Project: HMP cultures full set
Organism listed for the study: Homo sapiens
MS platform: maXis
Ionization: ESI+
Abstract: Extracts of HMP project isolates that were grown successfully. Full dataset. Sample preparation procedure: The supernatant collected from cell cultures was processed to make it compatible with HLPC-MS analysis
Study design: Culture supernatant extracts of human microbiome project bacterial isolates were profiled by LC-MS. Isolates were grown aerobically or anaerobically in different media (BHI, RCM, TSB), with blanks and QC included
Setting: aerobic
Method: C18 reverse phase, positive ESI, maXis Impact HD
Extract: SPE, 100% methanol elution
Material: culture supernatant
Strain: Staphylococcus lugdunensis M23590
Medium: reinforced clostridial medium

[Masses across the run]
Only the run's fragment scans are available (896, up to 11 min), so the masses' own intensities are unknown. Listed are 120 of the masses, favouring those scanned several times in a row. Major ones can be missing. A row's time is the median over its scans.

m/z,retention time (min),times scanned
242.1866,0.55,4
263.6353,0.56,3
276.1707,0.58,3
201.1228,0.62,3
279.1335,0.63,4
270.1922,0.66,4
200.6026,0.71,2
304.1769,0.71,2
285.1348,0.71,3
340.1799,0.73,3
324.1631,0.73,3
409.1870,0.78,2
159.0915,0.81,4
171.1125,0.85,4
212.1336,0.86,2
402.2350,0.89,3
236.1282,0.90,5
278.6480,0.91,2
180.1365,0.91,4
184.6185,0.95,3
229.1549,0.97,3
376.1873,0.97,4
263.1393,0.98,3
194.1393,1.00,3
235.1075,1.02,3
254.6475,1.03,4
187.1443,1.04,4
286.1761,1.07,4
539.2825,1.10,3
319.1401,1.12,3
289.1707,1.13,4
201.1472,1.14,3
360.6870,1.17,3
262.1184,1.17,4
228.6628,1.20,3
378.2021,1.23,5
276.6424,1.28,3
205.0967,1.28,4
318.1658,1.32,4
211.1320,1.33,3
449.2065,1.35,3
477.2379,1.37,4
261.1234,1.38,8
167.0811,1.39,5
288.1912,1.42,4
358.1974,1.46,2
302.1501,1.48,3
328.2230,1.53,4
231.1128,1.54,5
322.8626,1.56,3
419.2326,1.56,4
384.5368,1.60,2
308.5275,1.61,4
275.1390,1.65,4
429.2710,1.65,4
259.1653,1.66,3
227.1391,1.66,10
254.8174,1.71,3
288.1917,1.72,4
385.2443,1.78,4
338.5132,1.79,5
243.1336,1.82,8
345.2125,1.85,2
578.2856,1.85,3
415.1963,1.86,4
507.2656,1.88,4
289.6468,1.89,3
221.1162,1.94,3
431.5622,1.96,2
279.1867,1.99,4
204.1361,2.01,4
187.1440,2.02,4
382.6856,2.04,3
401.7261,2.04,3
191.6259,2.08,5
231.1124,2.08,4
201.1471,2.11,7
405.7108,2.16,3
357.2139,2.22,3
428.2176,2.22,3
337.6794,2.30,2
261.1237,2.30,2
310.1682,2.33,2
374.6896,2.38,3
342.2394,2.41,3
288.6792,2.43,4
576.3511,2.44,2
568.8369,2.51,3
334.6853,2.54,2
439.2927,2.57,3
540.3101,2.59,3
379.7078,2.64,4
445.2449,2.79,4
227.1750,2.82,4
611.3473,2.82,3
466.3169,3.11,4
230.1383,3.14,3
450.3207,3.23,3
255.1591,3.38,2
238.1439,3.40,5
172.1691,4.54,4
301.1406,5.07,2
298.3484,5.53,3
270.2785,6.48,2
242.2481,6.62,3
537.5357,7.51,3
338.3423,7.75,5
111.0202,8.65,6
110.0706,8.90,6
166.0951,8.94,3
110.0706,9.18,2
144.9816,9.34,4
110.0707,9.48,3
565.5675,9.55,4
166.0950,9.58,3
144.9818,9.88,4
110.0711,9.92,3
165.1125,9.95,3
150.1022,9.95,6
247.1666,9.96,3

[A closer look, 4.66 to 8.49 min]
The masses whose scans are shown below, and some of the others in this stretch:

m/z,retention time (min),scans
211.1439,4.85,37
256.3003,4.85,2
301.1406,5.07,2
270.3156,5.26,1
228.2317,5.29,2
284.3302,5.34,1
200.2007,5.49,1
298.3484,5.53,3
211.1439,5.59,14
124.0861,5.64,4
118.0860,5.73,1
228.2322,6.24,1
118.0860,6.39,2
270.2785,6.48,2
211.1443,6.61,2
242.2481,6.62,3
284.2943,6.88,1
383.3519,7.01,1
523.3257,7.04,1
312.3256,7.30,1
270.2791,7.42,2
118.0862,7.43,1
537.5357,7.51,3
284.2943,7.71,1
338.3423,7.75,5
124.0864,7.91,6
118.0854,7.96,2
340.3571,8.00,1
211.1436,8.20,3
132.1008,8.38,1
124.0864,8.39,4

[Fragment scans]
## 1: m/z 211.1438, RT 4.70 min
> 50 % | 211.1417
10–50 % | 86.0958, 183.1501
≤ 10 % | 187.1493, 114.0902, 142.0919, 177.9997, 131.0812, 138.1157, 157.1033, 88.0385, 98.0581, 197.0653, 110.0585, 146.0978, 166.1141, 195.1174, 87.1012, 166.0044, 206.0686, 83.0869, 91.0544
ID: The ion is C11H19N2O2+.

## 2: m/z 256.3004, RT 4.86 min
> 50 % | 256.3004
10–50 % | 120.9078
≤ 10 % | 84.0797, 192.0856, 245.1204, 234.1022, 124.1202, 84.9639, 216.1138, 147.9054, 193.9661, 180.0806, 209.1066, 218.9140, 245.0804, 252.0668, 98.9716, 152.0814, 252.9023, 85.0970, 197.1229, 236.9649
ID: Best ion formula, uncertain: C17H38N+. This scan alone may not settle the call.

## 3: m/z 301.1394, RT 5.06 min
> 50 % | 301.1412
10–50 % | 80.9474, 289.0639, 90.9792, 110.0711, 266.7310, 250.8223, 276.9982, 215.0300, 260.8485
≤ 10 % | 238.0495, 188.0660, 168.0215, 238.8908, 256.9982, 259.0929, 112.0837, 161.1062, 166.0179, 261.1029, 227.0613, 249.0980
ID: Best ion formula, uncertain: C16H22NaO4+. This scan alone may not settle the call.

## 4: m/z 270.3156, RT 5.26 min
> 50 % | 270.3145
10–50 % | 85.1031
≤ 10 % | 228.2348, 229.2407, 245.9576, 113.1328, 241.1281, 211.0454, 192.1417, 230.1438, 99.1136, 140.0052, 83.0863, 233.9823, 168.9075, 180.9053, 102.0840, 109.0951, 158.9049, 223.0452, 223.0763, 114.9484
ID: The ion is C18H40N+.

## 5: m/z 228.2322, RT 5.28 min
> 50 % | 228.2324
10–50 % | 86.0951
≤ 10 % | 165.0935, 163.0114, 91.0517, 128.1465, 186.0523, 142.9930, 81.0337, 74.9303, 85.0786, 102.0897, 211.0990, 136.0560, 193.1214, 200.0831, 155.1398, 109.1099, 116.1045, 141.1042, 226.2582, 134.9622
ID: Best ion formula, uncertain: C14H30NO+.

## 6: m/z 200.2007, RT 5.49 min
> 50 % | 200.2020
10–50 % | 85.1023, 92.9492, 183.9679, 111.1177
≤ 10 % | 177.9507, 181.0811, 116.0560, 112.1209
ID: The ion is C12H26NO+.

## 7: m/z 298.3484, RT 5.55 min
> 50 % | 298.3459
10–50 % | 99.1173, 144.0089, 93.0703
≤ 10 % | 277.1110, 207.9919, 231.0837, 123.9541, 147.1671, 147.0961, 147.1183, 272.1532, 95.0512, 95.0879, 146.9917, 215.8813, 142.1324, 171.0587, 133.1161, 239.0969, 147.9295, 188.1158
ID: Best ion formula, uncertain: C20H44N+. This scan alone may not settle the call.

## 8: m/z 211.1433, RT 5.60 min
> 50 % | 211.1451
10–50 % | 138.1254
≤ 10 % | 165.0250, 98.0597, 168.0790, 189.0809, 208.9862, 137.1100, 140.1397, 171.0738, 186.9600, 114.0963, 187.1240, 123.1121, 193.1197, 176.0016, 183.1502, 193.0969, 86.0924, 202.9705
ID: The ion is C11H19N2O2+. This scan alone may not settle the call.

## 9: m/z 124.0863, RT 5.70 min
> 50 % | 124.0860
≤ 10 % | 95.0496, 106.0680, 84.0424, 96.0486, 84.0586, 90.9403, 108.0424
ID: The ion is C6H10N3+. This scan alone may not settle the call.

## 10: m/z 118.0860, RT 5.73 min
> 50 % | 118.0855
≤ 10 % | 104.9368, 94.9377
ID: Best ion formula, uncertain: C5H12NO2+.

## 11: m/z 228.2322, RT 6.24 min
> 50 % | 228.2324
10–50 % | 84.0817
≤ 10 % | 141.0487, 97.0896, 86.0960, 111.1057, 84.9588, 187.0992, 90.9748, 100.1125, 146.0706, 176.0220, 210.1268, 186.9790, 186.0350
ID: Best ion formula, uncertain: C14H30NO+.

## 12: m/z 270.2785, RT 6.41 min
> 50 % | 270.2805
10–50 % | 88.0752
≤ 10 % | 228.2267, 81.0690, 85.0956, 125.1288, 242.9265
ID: Best ion formula, uncertain: C17H36NO+.

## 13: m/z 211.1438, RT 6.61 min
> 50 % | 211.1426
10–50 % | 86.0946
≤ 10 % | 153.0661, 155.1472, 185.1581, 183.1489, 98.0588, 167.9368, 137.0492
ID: Ion C11H19N2O2+, likely [M+H]+ of C11H18N2O2; structure open.

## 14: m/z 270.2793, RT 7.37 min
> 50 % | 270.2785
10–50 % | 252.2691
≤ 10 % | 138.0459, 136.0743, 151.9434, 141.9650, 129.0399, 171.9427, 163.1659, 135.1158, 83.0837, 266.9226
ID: Best ion formula, uncertain: C17H36NO+.

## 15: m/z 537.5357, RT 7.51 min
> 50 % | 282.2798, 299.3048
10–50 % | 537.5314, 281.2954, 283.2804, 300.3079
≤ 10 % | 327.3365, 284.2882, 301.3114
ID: [M+H]+ of C34H68N2O2; a weak lead is N-[2-(hexadecanoylamino)ethyl]hexadecanamide, CCCCCCCCCCCCCCCC(=O)NCCNC(=O)CCCCCCCCCCCCCCC or something close to it.
Peaks:
  537.5314: C34H69N2O2+ (precursor)
  299.3048: C18H39N2O+
  282.2798: C18H36NO+
  281.2954: C18H37N2+

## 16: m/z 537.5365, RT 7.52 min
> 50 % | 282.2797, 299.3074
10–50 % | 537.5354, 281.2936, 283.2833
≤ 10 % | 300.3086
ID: [M+H]+ of C34H68N2O2; a weak lead is N-[2-(hexadecanoylamino)ethyl]hexadecanamide, CCCCCCCCCCCCCCCC(=O)NCCNC(=O)CCCCCCCCCCCCCCC or something close to it. Likely class: Fatty Acyls. This scan alone may not settle the call.
Peaks:
  537.5354: C34H69N2O2+ (precursor)
  282.2797: C18H36NO+
  281.2936: C18H37N2+

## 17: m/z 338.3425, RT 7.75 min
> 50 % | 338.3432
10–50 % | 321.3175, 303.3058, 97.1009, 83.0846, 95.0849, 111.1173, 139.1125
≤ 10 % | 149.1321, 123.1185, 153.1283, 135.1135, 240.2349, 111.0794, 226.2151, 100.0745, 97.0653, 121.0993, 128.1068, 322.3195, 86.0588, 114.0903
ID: The ion is C22H44NO+. Likely class: Fatty Acyls.
Peaks:
  338.3432: C22H44NO+ (precursor)
  303.3058: C22H39+ loss of H2O + NH3
  226.2151: C14H28NO+ loss of C8H16
  149.1321: C11H17+
  139.1125: C9H15O+ loss of C13H29N
  128.1068: C7H14NO+
  114.0903: C6H12NO+
  111.1173: C8H15+
  111.0794: C7H11O+
  100.0745: C5H10NO+
  97.1009: C7H13+
  97.0653: C6H9O+
  95.0849: C7H11+
  86.0588: C4H8NO+
  83.0846: C6H11+

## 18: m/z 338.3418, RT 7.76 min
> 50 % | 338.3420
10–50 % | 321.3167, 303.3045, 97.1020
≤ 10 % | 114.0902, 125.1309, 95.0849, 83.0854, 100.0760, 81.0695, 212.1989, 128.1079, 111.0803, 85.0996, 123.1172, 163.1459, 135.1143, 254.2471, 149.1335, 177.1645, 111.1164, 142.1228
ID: Tentatively the lipid FA 22:1 amide (C22H43NO, [M+H]+).
Peaks:
  338.3420: C22H44NO+ (precursor)
  321.3167: C22H41O+ loss of NH3
  303.3045: C22H39+ loss of H2O + NH3
  254.2471: C16H32NO+ loss of C6H12
  212.1989: C13H26NO+ loss of C9H18
  177.1645: C13H21+
  142.1228: C8H16NO+ loss of C14H28
  125.1309: C9H17+
  123.1172: C9H15+
  114.0902: C6H12NO+
  111.1164: C8H15+
  111.0803: C7H11O+
  100.0760: C5H10NO+
  97.1020: C7H13+
  95.0849: C7H11+
  83.0854: C6H11+
  81.0695: C6H9+

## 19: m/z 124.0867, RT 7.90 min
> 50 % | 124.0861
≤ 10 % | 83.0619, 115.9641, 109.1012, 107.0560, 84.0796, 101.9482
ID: The ion is C6H10N3+.

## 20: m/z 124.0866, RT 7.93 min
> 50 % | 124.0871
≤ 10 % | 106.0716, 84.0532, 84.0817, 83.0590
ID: The ion is C6H10N3+.

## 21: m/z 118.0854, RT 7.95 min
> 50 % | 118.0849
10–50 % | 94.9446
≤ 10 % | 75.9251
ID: Best ion formula, uncertain: C5H12NO2+. This scan alone may not settle the call.

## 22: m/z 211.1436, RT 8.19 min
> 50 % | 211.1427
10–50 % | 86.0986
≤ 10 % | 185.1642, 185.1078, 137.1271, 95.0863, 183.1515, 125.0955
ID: Ion C11H19N2O2+, likely [M+H]+ of C11H18N2O2; structure open.

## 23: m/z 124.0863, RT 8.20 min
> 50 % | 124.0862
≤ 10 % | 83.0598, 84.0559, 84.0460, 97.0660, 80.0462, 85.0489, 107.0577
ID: The ion is C6H10N3+.

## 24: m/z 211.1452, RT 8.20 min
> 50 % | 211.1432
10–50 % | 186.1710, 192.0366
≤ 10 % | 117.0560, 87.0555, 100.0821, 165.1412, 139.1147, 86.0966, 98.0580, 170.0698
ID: The ion is C11H19N2O2+. This scan alone may not settle the call.

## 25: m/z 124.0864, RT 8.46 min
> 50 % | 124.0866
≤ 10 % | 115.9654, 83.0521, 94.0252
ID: Best ion formula, uncertain: C6H10N3+.

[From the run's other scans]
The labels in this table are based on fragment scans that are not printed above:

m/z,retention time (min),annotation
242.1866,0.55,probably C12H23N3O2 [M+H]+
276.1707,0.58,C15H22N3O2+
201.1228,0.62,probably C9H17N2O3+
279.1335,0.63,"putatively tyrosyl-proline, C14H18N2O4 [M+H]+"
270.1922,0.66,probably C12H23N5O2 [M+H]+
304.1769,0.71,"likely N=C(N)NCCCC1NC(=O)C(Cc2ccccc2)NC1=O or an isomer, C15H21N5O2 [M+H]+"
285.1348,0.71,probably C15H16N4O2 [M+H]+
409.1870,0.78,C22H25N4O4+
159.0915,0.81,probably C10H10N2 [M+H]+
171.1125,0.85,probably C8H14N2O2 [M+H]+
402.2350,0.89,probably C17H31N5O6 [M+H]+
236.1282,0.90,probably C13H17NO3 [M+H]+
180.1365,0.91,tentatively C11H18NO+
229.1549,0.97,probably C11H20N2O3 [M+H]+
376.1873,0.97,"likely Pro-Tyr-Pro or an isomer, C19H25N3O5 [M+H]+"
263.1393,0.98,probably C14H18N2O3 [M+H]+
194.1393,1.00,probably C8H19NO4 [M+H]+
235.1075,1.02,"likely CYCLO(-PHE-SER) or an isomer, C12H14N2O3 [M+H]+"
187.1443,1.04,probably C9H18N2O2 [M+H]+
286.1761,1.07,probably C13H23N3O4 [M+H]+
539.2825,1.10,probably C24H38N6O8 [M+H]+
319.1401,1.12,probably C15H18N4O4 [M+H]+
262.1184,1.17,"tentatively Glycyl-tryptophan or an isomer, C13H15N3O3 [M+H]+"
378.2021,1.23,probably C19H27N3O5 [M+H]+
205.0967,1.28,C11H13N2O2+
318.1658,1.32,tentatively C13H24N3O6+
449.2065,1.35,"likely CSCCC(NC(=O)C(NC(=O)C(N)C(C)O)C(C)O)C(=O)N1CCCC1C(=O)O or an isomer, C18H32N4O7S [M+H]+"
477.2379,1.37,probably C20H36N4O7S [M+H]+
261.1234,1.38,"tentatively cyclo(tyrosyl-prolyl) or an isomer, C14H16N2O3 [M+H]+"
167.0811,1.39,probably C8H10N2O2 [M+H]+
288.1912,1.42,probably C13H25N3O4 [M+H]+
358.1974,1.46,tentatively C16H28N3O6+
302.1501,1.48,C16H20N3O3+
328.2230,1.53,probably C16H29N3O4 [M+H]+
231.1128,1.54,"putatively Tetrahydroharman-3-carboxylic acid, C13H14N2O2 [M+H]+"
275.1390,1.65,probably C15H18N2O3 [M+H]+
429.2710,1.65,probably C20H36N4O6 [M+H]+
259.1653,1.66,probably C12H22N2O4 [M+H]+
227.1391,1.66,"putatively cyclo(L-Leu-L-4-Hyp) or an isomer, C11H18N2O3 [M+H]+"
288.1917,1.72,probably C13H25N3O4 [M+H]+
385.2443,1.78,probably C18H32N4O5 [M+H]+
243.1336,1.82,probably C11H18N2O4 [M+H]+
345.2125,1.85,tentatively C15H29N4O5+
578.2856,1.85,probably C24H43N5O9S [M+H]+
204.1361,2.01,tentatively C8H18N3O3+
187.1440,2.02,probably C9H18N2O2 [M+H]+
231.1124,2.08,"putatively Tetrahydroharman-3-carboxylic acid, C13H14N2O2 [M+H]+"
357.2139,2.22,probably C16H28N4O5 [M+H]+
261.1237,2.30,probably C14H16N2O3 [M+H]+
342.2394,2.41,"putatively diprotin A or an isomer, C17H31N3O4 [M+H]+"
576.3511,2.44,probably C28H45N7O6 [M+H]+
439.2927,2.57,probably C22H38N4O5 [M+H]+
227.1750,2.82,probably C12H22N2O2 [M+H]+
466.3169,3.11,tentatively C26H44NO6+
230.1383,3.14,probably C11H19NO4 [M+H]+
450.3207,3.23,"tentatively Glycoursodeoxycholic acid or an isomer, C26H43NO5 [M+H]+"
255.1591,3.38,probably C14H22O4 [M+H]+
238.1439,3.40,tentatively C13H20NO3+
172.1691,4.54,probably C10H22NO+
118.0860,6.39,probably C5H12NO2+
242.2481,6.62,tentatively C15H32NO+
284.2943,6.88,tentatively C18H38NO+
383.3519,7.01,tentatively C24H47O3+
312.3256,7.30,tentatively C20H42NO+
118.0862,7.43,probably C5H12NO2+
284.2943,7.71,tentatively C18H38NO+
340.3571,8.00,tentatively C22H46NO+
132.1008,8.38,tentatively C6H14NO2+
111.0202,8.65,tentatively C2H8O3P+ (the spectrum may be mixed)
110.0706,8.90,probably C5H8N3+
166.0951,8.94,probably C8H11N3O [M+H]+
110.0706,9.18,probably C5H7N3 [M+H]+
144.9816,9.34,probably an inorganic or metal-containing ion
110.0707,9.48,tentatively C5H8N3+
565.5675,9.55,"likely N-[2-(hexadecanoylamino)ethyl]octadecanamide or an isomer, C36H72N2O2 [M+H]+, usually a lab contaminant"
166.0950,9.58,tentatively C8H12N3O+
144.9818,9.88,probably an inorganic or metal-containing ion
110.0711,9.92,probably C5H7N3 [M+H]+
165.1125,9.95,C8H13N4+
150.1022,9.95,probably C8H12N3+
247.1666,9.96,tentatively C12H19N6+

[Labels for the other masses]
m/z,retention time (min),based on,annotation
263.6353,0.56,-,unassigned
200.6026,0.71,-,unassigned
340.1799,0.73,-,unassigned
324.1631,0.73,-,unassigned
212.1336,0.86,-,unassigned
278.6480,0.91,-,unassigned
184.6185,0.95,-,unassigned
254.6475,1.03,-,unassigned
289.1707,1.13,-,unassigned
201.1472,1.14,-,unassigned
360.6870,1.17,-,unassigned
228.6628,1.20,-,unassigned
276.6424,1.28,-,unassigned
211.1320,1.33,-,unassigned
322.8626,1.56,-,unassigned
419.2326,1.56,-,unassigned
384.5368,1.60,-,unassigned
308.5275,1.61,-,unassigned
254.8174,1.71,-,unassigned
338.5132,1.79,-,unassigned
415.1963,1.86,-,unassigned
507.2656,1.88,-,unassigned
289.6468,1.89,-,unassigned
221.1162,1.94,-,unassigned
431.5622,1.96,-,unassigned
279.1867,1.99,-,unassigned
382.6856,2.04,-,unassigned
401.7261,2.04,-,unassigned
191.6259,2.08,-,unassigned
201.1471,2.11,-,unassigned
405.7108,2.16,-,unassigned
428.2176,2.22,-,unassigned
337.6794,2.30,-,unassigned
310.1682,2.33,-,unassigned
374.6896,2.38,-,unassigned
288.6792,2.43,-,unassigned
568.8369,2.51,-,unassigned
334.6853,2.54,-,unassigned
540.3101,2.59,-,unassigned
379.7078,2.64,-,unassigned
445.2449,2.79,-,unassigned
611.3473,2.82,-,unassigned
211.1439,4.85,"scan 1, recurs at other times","probably C11H19N2O2+ (perhaps background, or a peak's tail)"
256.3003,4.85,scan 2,tentatively C17H38N+
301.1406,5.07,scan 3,tentatively C16H22NaO4+
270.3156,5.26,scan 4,probably C18H40N+
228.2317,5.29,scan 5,tentatively C14H30NO+
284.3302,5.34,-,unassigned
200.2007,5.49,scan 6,probably C12H26NO+
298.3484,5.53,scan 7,tentatively C20H44N+
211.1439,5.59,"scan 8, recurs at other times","probably C11H19N2O2+ (perhaps background, or a peak's tail)"
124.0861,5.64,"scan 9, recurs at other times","probably C6H10N3+ (perhaps background, or a peak's tail)"
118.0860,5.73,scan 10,tentatively C5H12NO2+
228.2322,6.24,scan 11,tentatively C14H30NO+
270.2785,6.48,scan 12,tentatively C17H36NO+
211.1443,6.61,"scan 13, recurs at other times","probably C11H18N2O2 [M+H]+ (perhaps background, or a peak's tail)"
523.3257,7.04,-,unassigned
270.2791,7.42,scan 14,tentatively C17H36NO+
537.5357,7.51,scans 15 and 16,"tentatively N-[2-(hexadecanoylamino)ethyl]hexadecanamide or an isomer, C34H68N2O2 [M+H]+, usually a lab contaminant"
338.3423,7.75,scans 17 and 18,"tentatively FA 22:1 amide, C22H43NO [M+H]+, usually a lab contaminant"
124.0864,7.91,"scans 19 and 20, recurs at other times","probably C6H10N3+ (perhaps background, or a peak's tail)"
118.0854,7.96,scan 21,tentatively C5H12NO2+
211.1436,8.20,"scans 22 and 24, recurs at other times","probably C11H18N2O2 [M+H]+ (perhaps background, or a peak's tail)"
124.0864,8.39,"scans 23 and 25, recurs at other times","probably C6H10N3+ (perhaps background, or a peak's tail)"